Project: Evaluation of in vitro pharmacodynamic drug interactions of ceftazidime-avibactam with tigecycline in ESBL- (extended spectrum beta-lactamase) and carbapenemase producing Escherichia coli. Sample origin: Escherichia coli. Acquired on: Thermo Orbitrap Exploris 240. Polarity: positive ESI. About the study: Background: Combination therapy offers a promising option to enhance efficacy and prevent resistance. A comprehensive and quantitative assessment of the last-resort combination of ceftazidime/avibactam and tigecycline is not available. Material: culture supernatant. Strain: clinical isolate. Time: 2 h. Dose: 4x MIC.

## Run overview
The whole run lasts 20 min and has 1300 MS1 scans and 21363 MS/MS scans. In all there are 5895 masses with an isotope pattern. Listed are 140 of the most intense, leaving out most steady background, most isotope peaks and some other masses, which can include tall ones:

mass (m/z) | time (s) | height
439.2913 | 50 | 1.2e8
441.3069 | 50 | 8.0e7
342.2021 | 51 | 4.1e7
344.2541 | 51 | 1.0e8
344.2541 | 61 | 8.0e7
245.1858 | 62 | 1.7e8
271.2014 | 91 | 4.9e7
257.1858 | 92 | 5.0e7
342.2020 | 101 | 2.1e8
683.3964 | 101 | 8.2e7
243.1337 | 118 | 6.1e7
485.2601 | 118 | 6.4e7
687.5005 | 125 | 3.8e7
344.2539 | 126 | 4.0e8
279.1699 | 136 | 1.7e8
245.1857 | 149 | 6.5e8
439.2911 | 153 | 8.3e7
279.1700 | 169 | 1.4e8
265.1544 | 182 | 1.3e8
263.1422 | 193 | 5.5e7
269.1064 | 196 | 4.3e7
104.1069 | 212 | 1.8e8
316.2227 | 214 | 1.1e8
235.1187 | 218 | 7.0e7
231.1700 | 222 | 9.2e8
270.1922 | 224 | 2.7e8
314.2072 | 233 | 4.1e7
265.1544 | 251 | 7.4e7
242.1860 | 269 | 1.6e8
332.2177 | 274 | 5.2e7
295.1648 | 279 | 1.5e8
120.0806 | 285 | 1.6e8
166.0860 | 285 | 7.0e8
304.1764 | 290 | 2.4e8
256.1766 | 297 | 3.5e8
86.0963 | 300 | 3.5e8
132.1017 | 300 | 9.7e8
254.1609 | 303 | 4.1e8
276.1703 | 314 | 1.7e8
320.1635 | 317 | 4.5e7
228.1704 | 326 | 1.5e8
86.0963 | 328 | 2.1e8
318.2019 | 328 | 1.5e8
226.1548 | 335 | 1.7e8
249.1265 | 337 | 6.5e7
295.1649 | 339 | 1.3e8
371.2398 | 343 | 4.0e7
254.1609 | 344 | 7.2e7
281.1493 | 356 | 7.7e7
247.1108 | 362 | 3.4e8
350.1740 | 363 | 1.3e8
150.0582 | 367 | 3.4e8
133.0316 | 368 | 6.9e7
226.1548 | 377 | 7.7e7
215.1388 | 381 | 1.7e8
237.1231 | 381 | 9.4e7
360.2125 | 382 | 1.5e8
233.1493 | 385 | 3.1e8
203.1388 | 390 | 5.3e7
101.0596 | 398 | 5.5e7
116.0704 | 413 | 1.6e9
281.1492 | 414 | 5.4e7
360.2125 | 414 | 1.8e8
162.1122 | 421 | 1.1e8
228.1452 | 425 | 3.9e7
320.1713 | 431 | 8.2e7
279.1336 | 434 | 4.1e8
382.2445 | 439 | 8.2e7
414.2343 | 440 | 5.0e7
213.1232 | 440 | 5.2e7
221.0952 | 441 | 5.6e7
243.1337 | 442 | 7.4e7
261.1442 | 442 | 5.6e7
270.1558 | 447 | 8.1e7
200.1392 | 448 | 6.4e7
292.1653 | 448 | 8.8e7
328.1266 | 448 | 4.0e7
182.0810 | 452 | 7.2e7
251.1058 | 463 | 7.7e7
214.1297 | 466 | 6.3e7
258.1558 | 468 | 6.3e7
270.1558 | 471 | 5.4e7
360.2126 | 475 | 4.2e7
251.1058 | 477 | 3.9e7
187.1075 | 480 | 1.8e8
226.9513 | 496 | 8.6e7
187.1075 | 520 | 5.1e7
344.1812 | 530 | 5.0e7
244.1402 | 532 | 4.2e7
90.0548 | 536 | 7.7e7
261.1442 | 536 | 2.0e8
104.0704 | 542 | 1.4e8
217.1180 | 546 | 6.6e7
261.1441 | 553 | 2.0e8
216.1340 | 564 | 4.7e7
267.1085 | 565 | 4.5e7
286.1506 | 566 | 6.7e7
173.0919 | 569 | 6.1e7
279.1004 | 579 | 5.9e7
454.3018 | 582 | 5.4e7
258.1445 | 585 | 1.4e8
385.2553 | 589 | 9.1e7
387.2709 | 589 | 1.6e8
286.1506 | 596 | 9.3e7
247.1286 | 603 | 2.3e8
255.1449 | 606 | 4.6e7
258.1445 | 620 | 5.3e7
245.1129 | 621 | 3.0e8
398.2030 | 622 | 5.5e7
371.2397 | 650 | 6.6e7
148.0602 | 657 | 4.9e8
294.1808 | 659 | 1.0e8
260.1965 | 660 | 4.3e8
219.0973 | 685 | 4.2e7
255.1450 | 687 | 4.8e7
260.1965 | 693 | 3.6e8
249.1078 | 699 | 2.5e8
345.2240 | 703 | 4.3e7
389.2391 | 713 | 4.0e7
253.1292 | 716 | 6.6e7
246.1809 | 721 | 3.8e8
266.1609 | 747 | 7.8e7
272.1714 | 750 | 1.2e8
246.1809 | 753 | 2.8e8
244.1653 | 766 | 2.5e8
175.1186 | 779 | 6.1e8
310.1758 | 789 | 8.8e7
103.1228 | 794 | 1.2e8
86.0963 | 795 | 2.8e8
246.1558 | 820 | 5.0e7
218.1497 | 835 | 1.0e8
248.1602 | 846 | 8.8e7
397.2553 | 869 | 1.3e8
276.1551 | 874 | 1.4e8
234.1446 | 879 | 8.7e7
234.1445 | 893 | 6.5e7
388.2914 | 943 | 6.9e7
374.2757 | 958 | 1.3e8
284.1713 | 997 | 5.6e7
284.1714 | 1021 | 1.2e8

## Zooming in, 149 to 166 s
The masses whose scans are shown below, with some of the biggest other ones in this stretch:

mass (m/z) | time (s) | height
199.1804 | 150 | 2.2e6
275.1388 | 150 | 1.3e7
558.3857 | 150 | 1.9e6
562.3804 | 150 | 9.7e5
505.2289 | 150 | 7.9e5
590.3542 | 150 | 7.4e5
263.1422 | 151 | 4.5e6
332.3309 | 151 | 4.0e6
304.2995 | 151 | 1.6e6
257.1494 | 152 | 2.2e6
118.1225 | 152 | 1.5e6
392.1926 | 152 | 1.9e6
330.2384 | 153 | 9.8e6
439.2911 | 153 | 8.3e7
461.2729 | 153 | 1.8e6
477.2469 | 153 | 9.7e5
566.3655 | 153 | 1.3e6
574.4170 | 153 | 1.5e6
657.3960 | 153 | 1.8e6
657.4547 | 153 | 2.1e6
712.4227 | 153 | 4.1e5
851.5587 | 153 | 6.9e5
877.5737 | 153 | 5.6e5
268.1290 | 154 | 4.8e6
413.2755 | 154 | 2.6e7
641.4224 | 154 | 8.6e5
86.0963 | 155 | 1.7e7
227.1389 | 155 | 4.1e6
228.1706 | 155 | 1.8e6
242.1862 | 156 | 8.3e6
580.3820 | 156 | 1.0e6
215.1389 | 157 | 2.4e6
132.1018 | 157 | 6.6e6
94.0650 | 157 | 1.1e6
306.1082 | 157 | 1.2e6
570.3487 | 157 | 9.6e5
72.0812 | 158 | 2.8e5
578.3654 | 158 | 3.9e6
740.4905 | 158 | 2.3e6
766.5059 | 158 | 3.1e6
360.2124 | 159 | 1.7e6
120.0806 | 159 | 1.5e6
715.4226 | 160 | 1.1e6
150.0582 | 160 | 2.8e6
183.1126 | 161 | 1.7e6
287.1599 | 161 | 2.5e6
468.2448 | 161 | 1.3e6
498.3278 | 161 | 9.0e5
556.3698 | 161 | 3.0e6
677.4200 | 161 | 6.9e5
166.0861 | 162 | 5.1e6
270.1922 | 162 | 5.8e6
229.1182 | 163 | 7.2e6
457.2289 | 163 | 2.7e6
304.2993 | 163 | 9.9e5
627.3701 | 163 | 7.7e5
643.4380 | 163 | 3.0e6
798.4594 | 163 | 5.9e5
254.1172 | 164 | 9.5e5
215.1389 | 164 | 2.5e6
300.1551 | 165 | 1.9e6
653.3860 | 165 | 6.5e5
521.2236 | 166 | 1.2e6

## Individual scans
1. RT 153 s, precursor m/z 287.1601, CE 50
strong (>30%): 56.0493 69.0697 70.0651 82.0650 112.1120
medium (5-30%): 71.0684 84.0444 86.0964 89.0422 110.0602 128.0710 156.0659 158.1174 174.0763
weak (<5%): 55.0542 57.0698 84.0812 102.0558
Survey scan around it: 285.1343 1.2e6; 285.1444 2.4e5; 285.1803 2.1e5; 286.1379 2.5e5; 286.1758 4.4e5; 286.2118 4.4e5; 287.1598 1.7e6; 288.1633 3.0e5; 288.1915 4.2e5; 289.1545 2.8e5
Composition C13H23N2O5+; not identified further.
Annotated peaks:
m/z 55.0542 C4H7+
m/z 56.0493 C3H6N+
m/z 57.0698 C4H9+
m/z 69.0697 C5H9+
m/z 70.0651 C4H8N+
m/z 82.0650 C5H8N+
m/z 84.0444 C4H6NO+
m/z 84.0812 C5H10N+
m/z 86.0964 C5H12N+
m/z 102.0558 C4H8NO2+
m/z 110.0602 C6H8NO+
m/z 112.1120 C7H14N+
m/z 128.0710 C6H10NO2+
m/z 156.0659 C7H10NO3+
m/z 158.1174 C8H16NO2+
m/z 174.0763 C7H12NO4+

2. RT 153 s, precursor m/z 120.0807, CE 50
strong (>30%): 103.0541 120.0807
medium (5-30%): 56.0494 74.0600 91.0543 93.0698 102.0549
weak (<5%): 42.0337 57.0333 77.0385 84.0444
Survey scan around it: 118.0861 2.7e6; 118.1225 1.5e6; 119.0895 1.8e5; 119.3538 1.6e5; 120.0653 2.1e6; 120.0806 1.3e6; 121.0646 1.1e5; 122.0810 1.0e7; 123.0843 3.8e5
Composition C8H10N+; not identified further.
Annotated peaks:
m/z 42.0337 C2H4N+ loss of C6H6
m/z 56.0494 C3H6N+ loss of C5H4
m/z 77.0385 C6H5+ loss of C2H5N
m/z 91.0543 C7H7+ loss of CH3N
m/z 93.0698 C7H9+ loss of HCN
m/z 103.0541 C8H7+ loss of NH3
m/z 120.0807 precursor

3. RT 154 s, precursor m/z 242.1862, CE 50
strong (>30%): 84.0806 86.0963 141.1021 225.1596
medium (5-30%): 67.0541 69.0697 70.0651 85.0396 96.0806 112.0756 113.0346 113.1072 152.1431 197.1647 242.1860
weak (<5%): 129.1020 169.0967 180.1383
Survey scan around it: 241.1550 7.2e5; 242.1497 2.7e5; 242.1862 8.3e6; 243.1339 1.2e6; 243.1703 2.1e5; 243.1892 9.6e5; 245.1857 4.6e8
Likely formula C12H23N3O2 ([M+H]+, ion C12H24N3O2+).
Annotated peaks:
m/z 67.0541 C5H7+
m/z 69.0697 C5H9+
m/z 70.0651 C4H8N+
m/z 84.0806 C5H10N+
m/z 85.0396 C3H5N2O+
m/z 86.0963 C5H12N+
m/z 96.0806 C6H10N+
m/z 112.0756 C6H10NO+
m/z 113.0346 C4H5N2O2+
m/z 113.1072 C6H13N2+
m/z 129.1020 C6H13N2O+
m/z 141.1021 C7H13N2O+
m/z 152.1431 C10H18N+ loss of C2H6N2O2
m/z 169.0967 C8H13N2O2+ loss of C4H11N
m/z 197.1647 C11H21N2O+ loss of CH3NO
m/z 225.1596 C12H21N2O2+ loss of NH3
m/z 242.1860 precursor
Possible structures for C12H23N3O2 [M+H]+ (probability):
3-(4-aminobutyl)-6-(2-methylpropyl)piperazine-2,5-dione, CC(C)CC1NC(=O)C(CCCCN)NC1=O 34%
3-(4-aminobutyl)-6-[(2S)-butan-2-yl]piperazine-2,5-dione, CCC(C)C1NC(=O)C(CCCCN)NC1=O (in silico) 12%
not listed 54%

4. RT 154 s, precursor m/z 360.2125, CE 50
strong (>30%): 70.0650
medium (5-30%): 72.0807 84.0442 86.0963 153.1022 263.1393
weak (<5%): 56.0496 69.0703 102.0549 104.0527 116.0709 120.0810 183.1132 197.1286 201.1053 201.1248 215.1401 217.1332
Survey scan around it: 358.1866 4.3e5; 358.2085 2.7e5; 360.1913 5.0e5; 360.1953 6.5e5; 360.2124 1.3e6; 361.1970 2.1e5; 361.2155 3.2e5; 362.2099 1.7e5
Likely formula C16H29N3O6 ([M+H]+, ion C16H30N3O6+).
Annotated peaks:
m/z 70.0650 C4H8N+
m/z 72.0807 C4H10N+
m/z 84.0442 C4H6NO+
m/z 86.0963 C5H12N+
m/z 153.1022 C8H13N2O+
m/z 263.1393 C14H19N2O3+

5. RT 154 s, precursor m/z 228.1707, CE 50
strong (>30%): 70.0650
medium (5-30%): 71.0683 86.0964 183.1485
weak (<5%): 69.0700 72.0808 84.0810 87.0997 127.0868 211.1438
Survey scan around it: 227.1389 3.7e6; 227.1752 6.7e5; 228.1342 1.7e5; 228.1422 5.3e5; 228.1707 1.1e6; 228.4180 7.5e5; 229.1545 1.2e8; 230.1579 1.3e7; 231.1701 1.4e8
Composition C11H22N3O2+; not identified further.
Annotated peaks:
m/z 70.0650 C4H8N+
m/z 86.0964 C5H12N+
m/z 183.1485 C10H19N2O+ loss of CH3NO
m/z 211.1438 C11H19N2O2+ loss of NH3
Possible structures for C11H21N3O2 [M+H]+ (probability):
CC(C)CC1NC(=O)C(CCCN)NC1=O (in silico) 7%
3-(4-aminobutyl)-6-propan-2-ylpiperazine-2,5-dione, CC(C)C1NC(=O)C(CCCCN)NC1=O (in silico) 4%
not listed 89%

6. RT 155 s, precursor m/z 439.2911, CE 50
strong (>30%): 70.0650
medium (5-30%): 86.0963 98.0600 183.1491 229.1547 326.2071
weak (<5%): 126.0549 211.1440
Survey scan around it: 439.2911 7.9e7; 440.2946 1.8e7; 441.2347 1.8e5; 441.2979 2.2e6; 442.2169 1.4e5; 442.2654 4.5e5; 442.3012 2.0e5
Likely formula C22H38N4O5 ([M+H]+, ion C22H39N4O5+).
Annotated peaks:
m/z 70.0650 C4H8N+
m/z 86.0963 C5H12N+
m/z 98.0600 C5H8NO+
m/z 126.0549 C6H8NO2+
m/z 183.1491 C10H19N2O+
m/z 229.1547 C11H21N2O3+
m/z 326.2071 C16H28N3O4+
Possible structures for C22H38N4O5 [M+H]+ (probability):
CC(C)CC(N)C(=O)N1CCCC1C(=O)N1CCCC1C(=O)NC(CC(C)C)C(=O)O 4%
CCC(C)C(NC(=O)C1CCCN1C(=O)C1CCCN1C(=O)C(N)CC(C)C)C(=O)O (in silico) 4%
CCC(C)C(N)C(=O)N1CCCC1C(=O)N1CCCC1C(=O)NC(C(=O)O)C(C)CC (in silico) 3%
CCC(C)C(N)C(=O)N1CCCC1C(=O)N1CCCC1C(=O)NC(CC(C)C)C(=O)O (in silico) 3%
not listed 86%

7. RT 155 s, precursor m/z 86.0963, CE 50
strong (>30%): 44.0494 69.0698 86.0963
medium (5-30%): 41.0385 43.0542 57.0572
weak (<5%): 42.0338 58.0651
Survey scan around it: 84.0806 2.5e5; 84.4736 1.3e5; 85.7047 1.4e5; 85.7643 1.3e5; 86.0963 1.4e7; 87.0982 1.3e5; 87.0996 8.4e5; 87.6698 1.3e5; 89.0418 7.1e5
Composition C5H12N+; not identified further. Possibly formed in the source.
Annotated peaks:
m/z 41.0385 C3H5+ loss of C2H7N
m/z 43.0542 C3H7+ loss of C2H5N
m/z 44.0494 C2H6N+ loss of C3H6
m/z 58.0651 C3H8N+ loss of C2H4
m/z 69.0698 C5H9+ loss of NH3
m/z 86.0963 precursor

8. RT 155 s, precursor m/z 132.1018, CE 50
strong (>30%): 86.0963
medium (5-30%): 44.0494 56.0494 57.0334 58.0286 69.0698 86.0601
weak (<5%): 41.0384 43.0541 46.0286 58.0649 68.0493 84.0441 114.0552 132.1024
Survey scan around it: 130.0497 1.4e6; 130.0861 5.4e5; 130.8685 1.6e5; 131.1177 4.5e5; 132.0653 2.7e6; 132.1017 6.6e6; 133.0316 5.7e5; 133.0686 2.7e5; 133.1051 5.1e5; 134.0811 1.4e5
Level 3: C6H13NO2 | [M+H]+ | Leucine or isomer | CC(C)CC(N)C(=O)O.
Annotated peaks:
m/z 41.0384 C3H5+ loss of C3H9NO2
m/z 43.0541 C3H7+ loss of C3H7NO2
m/z 44.0494 C2H6N+ loss of C4H8O2
m/z 69.0698 C5H9+ loss of CH5NO2
m/z 86.0963 C5H12N+ loss of CH2O2
m/z 132.1024 precursor

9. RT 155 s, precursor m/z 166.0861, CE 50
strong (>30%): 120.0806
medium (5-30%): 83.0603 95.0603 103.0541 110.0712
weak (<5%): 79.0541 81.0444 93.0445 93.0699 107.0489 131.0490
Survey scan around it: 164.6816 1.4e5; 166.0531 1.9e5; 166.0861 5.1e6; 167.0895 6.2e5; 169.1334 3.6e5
Composition C9H12NO2+; not identified further. Class: Carboxylic acids and derivatives. Possibly formed in the source.
Annotated peaks:
m/z 103.0541 C8H7+ loss of CH5NO2
m/z 120.0806 C8H10N+ loss of CH2O2

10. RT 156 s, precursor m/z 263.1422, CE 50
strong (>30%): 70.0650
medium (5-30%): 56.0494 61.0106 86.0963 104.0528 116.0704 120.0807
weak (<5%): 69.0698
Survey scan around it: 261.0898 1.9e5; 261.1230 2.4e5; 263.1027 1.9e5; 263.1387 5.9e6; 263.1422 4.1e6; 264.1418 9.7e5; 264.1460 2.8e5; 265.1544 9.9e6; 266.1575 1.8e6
Likely formula C11H22N2O3S ([M+H]+, ion C11H23N2O3S+).
Annotated peaks:
m/z 56.0494 C3H6N+
m/z 61.0106 C2H5S+
m/z 70.0650 C4H8N+
m/z 86.0963 C5H12N+
m/z 104.0528 C4H10NS+
m/z 116.0704 C5H10NO2+
m/z 120.0807 C8H10N+
Possible structures for C11H22N2O3S [M+H]+ (probability):
methionylisoleucine, CCC(C)C(NC(=O)C(N)CCSC)C(=O)O 42%
not listed 58%

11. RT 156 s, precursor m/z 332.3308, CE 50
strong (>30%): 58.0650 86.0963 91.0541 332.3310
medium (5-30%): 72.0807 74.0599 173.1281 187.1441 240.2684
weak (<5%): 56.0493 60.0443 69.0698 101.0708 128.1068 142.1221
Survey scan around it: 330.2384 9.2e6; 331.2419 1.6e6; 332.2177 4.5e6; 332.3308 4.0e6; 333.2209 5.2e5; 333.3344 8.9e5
Likely formula C23H42N ([M]+, ion C23H42N+).
Annotated peaks:
m/z 58.0650 C3H8N+
m/z 72.0807 C4H10N+
m/z 86.0963 C5H12N+
m/z 91.0541 C7H7+
m/z 240.2684 C16H34N+ loss of C7H8
m/z 332.3310 precursor
Possible structures for C23H42N [M]+ (probability):
benzyl-dodecyl-diethylazanium, CCCCCCCCCCCC[N+](CC)(CC)Cc1ccccc1 23%
Benzyl-dimethyl-tetradecylammonium, CCCCCCCCCCCCCC[N+](C)(C)Cc1ccccc1 7%
not listed 70%

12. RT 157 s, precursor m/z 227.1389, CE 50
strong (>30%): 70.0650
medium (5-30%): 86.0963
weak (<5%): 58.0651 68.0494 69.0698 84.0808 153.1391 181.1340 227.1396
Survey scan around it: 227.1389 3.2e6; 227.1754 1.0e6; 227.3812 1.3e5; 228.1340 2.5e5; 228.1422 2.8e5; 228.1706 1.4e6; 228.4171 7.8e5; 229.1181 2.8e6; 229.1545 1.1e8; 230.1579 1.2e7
Likely formula C11H18N2O3 ([M+H]+, ion C11H19N2O3+). Class: Carboxylic acids and derivatives.
Annotated peaks:
m/z 70.0650 C4H8N+
m/z 86.0963 C5H12N+
m/z 227.1396 precursor
Possible structures for C11H18N2O3 [M+H]+ (probability):
CCC(C)C1NC(=O)C2C(O)CCN2C1=O 8%
CCC(C)C1NC(=O)C2CCC(O)N2C1=O 5%
cyclo(2-Hydroxy-Pro-Leu), CC(C)CC1NC(=O)C2(O)CCCN2C1=O 4%
Staphyloamide A, CCC(C)C1NC(=O)C2(O)CCCN2C1=O 4%
CC(C)CC1NC(=O)C2C(O)CCN2C1=O 3%
not listed 76%

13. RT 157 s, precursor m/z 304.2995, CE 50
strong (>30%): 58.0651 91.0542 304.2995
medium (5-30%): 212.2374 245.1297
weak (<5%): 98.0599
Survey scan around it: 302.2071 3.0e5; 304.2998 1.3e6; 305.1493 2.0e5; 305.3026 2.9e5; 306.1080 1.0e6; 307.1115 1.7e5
Composition C21H38N+; not identified further.
Annotated peaks:
m/z 58.0651 C3H8N+
m/z 91.0542 C7H7+
m/z 212.2374 C14H30N+ loss of C7H8
m/z 304.2995 precursor

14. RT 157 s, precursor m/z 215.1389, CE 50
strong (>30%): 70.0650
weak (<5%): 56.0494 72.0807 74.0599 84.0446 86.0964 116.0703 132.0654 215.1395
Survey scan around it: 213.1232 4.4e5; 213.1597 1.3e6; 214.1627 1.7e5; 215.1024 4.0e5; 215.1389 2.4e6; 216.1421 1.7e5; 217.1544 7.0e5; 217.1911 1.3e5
Formula C10H18N2O3, ion [M+H]+. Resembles H-Pro-Val-OH (C1(C(=O)NC(C(=O)O)C(C)C)CCCN1) but not peak for peak; possibly an isomer.
Annotated peaks:
m/z 70.0650 C4H8N+
m/z 72.0807 C4H10N+
m/z 74.0599 C3H8NO+
m/z 84.0446 C4H6NO+
m/z 86.0964 C5H12N+
m/z 116.0703 C5H10NO2+ loss of C5H9NO
m/z 215.1395 precursor

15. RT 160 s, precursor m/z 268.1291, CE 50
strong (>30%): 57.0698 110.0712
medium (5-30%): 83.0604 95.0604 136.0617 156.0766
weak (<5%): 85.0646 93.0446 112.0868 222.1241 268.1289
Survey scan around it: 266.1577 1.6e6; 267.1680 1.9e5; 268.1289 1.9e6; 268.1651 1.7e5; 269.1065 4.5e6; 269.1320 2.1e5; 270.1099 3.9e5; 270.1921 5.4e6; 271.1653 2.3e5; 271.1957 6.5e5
Likely formula C12H17N3O4 ([M+H]+, ion C12H18N3O4+).
Annotated peaks:
m/z 57.0698 C4H9+
m/z 83.0604 C4H7N2+
m/z 95.0604 C5H7N2+
m/z 110.0712 C5H8N3+
m/z 156.0766 C6H10N3O2+
m/z 222.1241 C11H16N3O2+ loss of CH2O2
m/z 268.1289 precursor

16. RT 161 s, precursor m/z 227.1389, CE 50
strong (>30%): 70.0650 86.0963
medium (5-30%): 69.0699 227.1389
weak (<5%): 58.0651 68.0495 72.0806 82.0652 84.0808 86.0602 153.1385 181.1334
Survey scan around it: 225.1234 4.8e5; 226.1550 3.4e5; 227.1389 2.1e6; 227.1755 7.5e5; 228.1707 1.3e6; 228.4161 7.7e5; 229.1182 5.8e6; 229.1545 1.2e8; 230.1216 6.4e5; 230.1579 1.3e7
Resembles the [M+H]+ spectrum of Pro-ile (CCC(C)C(NC(=O)C1CCCN1)C(=O)O, m/z 229.1547); the precursor differs by -H2. That gives C11H18N2O3 ([M+H]+). The link is tentative.
Annotated peaks:
m/z 68.0495 C4H6N+
m/z 69.0699 C5H9+
m/z 70.0650 C4H8N+
m/z 72.0806 C4H10N+
m/z 82.0652 C5H8N+
m/z 84.0808 C5H10N+
m/z 86.0963 C5H12N+
m/z 181.1334 C10H17N2O+ loss of CH2O2
m/z 227.1389 precursor

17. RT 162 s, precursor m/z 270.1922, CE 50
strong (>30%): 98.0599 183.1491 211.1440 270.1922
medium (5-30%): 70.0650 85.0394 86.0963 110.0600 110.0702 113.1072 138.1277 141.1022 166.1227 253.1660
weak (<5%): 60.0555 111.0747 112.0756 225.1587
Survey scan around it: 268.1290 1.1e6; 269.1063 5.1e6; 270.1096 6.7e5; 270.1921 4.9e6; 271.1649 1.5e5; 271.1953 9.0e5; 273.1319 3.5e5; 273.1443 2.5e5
Likely formula C12H23N5O2 ([M+H]+, ion C12H24N5O2+).
Annotated peaks:
m/z 70.0650 C4H8N+
m/z 85.0394 C3H5N2O+
m/z 86.0963 C5H12N+
m/z 98.0599 C5H8NO+
m/z 110.0600 C6H8NO+
m/z 113.1072 C6H13N2+
m/z 138.1277 C9H16N+
m/z 141.1022 C7H13N2O+
m/z 166.1227 C10H16NO+
m/z 183.1491 C10H19N2O+ loss of C2H5N3O
m/z 211.1440 C11H19N2O2+ loss of CH5N3
m/z 253.1660 C12H21N4O2+ loss of NH3
m/z 270.1922 precursor
Possible structures for C12H23N5O2 [M+H]+ (probability):
cyclo(L-Leu-Arg), CC(C)CC1NC(=O)C(CCCNC(=N)N)NC1=O 44%
CCC(C)C1NC(=O)C(CCCNC(=N)N)NC1=O (in silico) 7%
not listed 49%

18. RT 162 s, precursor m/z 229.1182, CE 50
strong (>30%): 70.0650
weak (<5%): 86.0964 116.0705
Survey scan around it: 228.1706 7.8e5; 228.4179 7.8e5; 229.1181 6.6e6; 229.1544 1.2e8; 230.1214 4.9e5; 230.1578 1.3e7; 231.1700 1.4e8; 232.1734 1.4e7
Likely formula C10H16N2O4 ([M+H]+, ion C10H17N2O4+).
Annotated peaks:
m/z 70.0650 C4H8N+

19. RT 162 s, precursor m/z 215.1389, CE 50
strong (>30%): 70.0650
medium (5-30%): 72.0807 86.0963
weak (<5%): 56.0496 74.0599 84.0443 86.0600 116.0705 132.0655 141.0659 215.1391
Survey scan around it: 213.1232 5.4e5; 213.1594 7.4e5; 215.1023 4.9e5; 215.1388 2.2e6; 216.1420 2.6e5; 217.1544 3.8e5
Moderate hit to H-Pro-Val-OH, CC(C)C(NC(=O)C1CCCN1)C(=O)O; C10H18N2O3 as [M+H]+. The formula is firmer than the structure.
Annotated peaks:
m/z 70.0650 C4H8N+
m/z 72.0807 C4H10N+
m/z 74.0599 C3H8NO+
m/z 84.0443 C4H6NO+
m/z 86.0963 C5H12N+
m/z 116.0705 C5H10NO2+ loss of C5H9NO
m/z 215.1391 precursor

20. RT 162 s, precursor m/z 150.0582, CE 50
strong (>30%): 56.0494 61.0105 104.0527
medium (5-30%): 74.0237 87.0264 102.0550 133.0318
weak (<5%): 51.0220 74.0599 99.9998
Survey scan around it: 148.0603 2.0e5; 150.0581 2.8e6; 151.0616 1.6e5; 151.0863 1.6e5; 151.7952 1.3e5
[M+H]+, C5H11NO2S, O=C(O)C(N)CCSC, Methionine [level 2] Regioisomers cannot be ruled out by MS2.
Annotated peaks:
m/z 56.0494 C3H6N+ loss of C2H6O2S
m/z 61.0105 C2H5S+ loss of C3H7NO2
m/z 74.0237 C2H4NO2+ loss of C3H8S
m/z 74.0599 C3H8NO+ loss of C2H4OS
m/z 87.0264 C4H7S+ loss of CH5NO2
m/z 102.0550 C4H8NO2+ loss of CH4S
m/z 104.0527 C4H10NS+ loss of CH2O2
m/z 133.0318 C5H9O2S+ loss of NH3

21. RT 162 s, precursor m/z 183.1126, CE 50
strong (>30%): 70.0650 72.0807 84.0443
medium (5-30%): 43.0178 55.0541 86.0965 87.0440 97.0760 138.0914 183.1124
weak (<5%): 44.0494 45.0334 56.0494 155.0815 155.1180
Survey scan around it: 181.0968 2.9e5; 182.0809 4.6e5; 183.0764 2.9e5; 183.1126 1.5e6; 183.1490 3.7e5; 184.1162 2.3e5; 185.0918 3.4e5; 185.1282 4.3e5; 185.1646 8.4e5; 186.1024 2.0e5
Composition C9H15N2O2+; not identified further.
Annotated peaks:
m/z 43.0178 C2H3O+
m/z 55.0541 C4H7+
m/z 70.0650 C4H8N+
m/z 72.0807 C4H10N+
m/z 84.0443 C4H6NO+ loss of C5H9NO
m/z 86.0965 C5H12N+ loss of C4H3NO2
m/z 87.0440 C4H7O2+ loss of C5H8N2
m/z 97.0760 C5H9N2+ loss of C4H6O2
m/z 138.0914 C8H12NO+ loss of CH3NO
m/z 183.1124 precursor

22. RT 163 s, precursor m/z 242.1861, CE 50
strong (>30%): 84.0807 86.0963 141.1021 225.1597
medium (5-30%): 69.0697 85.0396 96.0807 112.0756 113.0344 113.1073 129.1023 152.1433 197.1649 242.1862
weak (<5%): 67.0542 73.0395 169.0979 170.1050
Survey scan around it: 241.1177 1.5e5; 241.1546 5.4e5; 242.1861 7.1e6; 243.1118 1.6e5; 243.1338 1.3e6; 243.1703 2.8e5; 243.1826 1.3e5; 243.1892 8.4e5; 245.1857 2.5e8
Likely formula C12H23N3O2 ([M+H]+, ion C12H24N3O2+).
Annotated peaks:
m/z 67.0542 C5H7+
m/z 69.0697 C5H9+
m/z 84.0807 C5H10N+
m/z 85.0396 C3H5N2O+
m/z 86.0963 C5H12N+
m/z 96.0807 C6H10N+
m/z 112.0756 C6H10NO+
m/z 113.0344 C4H5N2O2+
m/z 113.1073 C6H13N2+
m/z 129.1023 C6H13N2O+
m/z 141.1021 C7H13N2O+
m/z 152.1433 C10H18N+ loss of C2H6N2O2
m/z 169.0979 C8H13N2O2+ loss of C4H11N
m/z 197.1649 C11H21N2O+ loss of CH3NO
m/z 225.1597 C12H21N2O2+ loss of NH3
m/z 242.1862 precursor
Possible structures for C12H23N3O2 [M+H]+ (probability):
3-(4-aminobutyl)-6-(2-methylpropyl)piperazine-2,5-dione, CC(C)CC1NC(=O)C(CCCCN)NC1=O 34%
3-(4-aminobutyl)-6-[(2S)-butan-2-yl]piperazine-2,5-dione, CCC(C)C1NC(=O)C(CCCCN)NC1=O (in silico) 12%
not listed 54%

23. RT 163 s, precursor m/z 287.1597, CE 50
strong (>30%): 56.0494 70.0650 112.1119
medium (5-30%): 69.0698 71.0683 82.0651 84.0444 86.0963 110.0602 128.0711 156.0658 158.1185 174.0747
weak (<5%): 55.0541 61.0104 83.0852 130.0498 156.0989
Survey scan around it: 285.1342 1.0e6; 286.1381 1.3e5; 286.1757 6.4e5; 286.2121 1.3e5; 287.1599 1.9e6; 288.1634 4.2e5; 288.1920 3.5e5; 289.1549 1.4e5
Composition C13H23N2O5+; not identified further. Class: Carboxylic acids and derivatives.
Annotated peaks:
m/z 55.0541 C4H7+
m/z 56.0494 C3H6N+
m/z 69.0698 C5H9+
m/z 70.0650 C4H8N+
m/z 82.0651 C5H8N+
m/z 83.0852 C6H11+
m/z 84.0444 C4H6NO+
m/z 86.0963 C5H12N+
m/z 110.0602 C6H8NO+
m/z 112.1119 C7H14N+
m/z 128.0711 C6H10NO2+
m/z 130.0498 C5H8NO3+
m/z 156.0658 C7H10NO3+

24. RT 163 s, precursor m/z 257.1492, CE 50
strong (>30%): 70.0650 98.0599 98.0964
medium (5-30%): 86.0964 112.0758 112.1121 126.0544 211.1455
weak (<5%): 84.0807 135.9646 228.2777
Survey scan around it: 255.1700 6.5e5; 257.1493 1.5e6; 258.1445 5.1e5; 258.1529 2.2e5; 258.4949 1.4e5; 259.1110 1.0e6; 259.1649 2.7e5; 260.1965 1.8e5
Composition C12H21N2O4+; not identified further.
Annotated peaks:
m/z 70.0650 C4H8N+
m/z 84.0807 C5H10N+
m/z 86.0964 C5H12N+
m/z 98.0599 C5H8NO+
m/z 98.0964 C6H12N+
m/z 112.0758 C6H10NO+
m/z 112.1121 C7H14N+
m/z 126.0544 C6H8NO2+
Possible structures for C12H20N2O4 [M+H]+ (probability):
CCC(C)C(NC(=O)C1CCCN1C=O)C(=O)O (in silico) 6%
CC(C)CC(NC(=O)C1CCCN1C=O)C(=O)O (in silico) 4%
not listed 90%

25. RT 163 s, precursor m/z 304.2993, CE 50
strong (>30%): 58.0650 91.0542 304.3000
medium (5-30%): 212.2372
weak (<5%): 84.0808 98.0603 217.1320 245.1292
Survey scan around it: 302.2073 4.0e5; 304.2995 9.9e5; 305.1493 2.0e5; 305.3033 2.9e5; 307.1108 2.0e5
[M]+ of C21H38N: Benzododecinium, CCCCCCCCCCCC[N+](C)(C)Cc1ccccc1, or an isomer much like it.
Annotated peaks:
m/z 58.0650 C3H8N+
m/z 91.0542 C7H7+
m/z 212.2372 C14H30N+ loss of C7H8
m/z 304.3000 precursor

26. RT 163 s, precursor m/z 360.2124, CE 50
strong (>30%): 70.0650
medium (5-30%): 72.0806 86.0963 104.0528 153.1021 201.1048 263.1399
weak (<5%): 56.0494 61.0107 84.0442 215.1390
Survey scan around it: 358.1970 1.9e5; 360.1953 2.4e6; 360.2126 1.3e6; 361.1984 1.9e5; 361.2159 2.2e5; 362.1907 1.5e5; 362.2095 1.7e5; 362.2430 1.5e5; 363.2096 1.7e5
Likely formula C16H29N3O6 ([M+H]+, ion C16H30N3O6+).
Annotated peaks:
m/z 56.0494 C3H6N+
m/z 70.0650 C4H8N+
m/z 72.0806 C4H10N+
m/z 86.0963 C5H12N+
m/z 153.1021 C8H13N2O+

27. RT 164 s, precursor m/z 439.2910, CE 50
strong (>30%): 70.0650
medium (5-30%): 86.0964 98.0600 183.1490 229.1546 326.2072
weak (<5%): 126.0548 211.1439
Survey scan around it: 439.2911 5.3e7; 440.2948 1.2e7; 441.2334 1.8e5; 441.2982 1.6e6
Likely formula C22H38N4O5 ([M+H]+, ion C22H39N4O5+).
Annotated peaks:
m/z 70.0650 C4H8N+
m/z 86.0964 C5H12N+
m/z 98.0600 C5H8NO+
m/z 183.1490 C10H19N2O+
m/z 229.1546 C11H21N2O3+
m/z 326.2072 C16H28N3O4+
Possible structures for C22H38N4O5 [M+H]+ (probability):
CC(C)CC(N)C(=O)N1CCCC1C(=O)N1CCCC1C(=O)NC(CC(C)C)C(=O)O 4%
CCC(C)C(NC(=O)C1CCCN1C(=O)C1CCCN1C(=O)C(N)CC(C)C)C(=O)O (in silico) 4%
CCC(C)C(N)C(=O)N1CCCC1C(=O)N1CCCC1C(=O)NC(C(=O)O)C(C)CC (in silico) 3%
CCC(C)C(N)C(=O)N1CCCC1C(=O)N1CCCC1C(=O)NC(CC(C)C)C(=O)O (in silico) 3%
not listed 86%

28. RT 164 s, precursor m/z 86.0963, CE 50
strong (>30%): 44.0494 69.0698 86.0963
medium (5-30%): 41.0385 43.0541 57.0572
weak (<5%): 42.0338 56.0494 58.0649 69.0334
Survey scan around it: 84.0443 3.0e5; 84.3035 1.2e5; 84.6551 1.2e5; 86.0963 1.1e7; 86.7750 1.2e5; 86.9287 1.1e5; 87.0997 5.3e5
Composition C5H12N+; not identified further. Possibly formed in the source.
Annotated peaks:
m/z 41.0385 C3H5+ loss of C2H7N
m/z 42.0338 C2H4N+ loss of C3H8
m/z 43.0541 C3H7+ loss of C2H5N
m/z 44.0494 C2H6N+ loss of C3H6
m/z 58.0649 C3H8N+ loss of C2H4
m/z 69.0698 C5H9+ loss of NH3
m/z 86.0963 precursor

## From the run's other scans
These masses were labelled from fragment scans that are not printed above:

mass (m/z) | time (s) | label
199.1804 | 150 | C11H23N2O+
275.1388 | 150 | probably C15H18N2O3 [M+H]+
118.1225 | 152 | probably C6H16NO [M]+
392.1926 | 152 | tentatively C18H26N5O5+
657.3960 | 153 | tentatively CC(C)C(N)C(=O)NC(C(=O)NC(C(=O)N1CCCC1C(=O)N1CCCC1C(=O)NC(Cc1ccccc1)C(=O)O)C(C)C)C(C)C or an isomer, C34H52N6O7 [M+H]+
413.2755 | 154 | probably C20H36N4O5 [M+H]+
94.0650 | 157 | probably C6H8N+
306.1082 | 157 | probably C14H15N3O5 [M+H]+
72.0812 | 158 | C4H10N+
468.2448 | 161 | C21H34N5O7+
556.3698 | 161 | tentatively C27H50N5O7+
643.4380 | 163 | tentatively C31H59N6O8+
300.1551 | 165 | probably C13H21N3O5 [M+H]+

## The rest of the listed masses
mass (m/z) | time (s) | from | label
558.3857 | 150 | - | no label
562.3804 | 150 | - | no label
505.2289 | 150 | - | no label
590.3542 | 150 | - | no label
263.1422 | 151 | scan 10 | probably C11H22N2O3S [M+H]+
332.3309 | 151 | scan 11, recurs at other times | probably C23H42N [M]+ (perhaps background, or a peak's tail)
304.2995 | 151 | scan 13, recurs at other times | C21H38N+ (perhaps background, or a peak's tail)
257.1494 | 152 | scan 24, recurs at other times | C12H21N2O4+ (perhaps background, or a peak's tail)
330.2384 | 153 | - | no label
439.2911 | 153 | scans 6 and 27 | probably C22H38N4O5 [M+H]+
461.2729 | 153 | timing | probably [M+Na]+ of the molecule that gives 439.2911 (C22H38N4O5)
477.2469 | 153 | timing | probably [M+K]+ of the molecule that gives 439.2911 (C22H38N4O5)
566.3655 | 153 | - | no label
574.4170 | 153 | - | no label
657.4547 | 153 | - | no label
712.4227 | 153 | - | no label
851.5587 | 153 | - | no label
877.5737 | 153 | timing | probably [2M+H]+ of the molecule that gives 439.2911 (C22H38N4O5)
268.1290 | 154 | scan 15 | probably C12H17N3O4 [M+H]+
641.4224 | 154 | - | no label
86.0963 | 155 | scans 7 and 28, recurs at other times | C5H12N+ (perhaps background, or a peak's tail)
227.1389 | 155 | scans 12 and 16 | probably C11H18N2O3 [M+H]+
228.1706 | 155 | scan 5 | C11H22N3O2+
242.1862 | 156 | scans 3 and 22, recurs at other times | probably C12H23N3O2 [M+H]+ (perhaps background, or a peak's tail)
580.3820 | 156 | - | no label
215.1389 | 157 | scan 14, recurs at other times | tentatively H-Pro-Val-OH or an isomer, C10H18N2O3 [M+H]+ (perhaps background, or a peak's tail)
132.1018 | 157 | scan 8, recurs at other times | tentatively Leucine or an isomer, C6H13NO2 [M+H]+ (perhaps background, or a peak's tail)
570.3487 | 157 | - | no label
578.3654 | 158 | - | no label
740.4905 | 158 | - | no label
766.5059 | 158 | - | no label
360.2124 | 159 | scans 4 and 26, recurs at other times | probably C16H29N3O6 [M+H]+ (perhaps background, or a peak's tail)
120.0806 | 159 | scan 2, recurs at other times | C8H10N+ (perhaps background, or a peak's tail)
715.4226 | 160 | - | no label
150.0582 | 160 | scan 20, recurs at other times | putatively Methionine, C5H11NO2S [M+H]+ (perhaps background, or a peak's tail)
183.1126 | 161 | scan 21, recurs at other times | C9H15N2O2+ (perhaps background, or a peak's tail)
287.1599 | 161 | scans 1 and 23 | C13H23N2O5+
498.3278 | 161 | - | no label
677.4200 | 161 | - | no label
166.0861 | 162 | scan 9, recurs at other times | C9H12NO2+ (perhaps background, or a peak's tail)
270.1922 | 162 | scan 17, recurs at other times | probably C12H23N5O2 [M+H]+ (perhaps background, or a peak's tail)
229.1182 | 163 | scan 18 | probably C10H16N2O4 [M+H]+
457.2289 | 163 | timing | probably [2M+H]+ of the molecule that gives 229.1182 (C10H16N2O4)
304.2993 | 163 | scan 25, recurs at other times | Benzododecinium or an isomer, C21H38N [M]+, usually a lab contaminant (perhaps background, or a peak's tail)
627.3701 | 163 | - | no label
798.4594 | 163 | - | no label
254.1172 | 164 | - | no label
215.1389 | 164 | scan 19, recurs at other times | tentatively H-Pro-Val-OH or an isomer, C10H18N2O3 [M+H]+ (perhaps background, or a peak's tail)
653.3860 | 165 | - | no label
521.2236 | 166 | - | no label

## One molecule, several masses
- At 153 s, 4 masses probably come from one molecule, C22H38N4O5: 439.2911 [M+H]+, 461.2729 [M+Na]+, 477.2469 [M+K]+ and 877.5737 [2M+H]+.
- At 163 s, 2 masses probably come from one molecule, C10H16N2O4: 229.1182 [M+H]+ and 457.2289 [2M+H]+.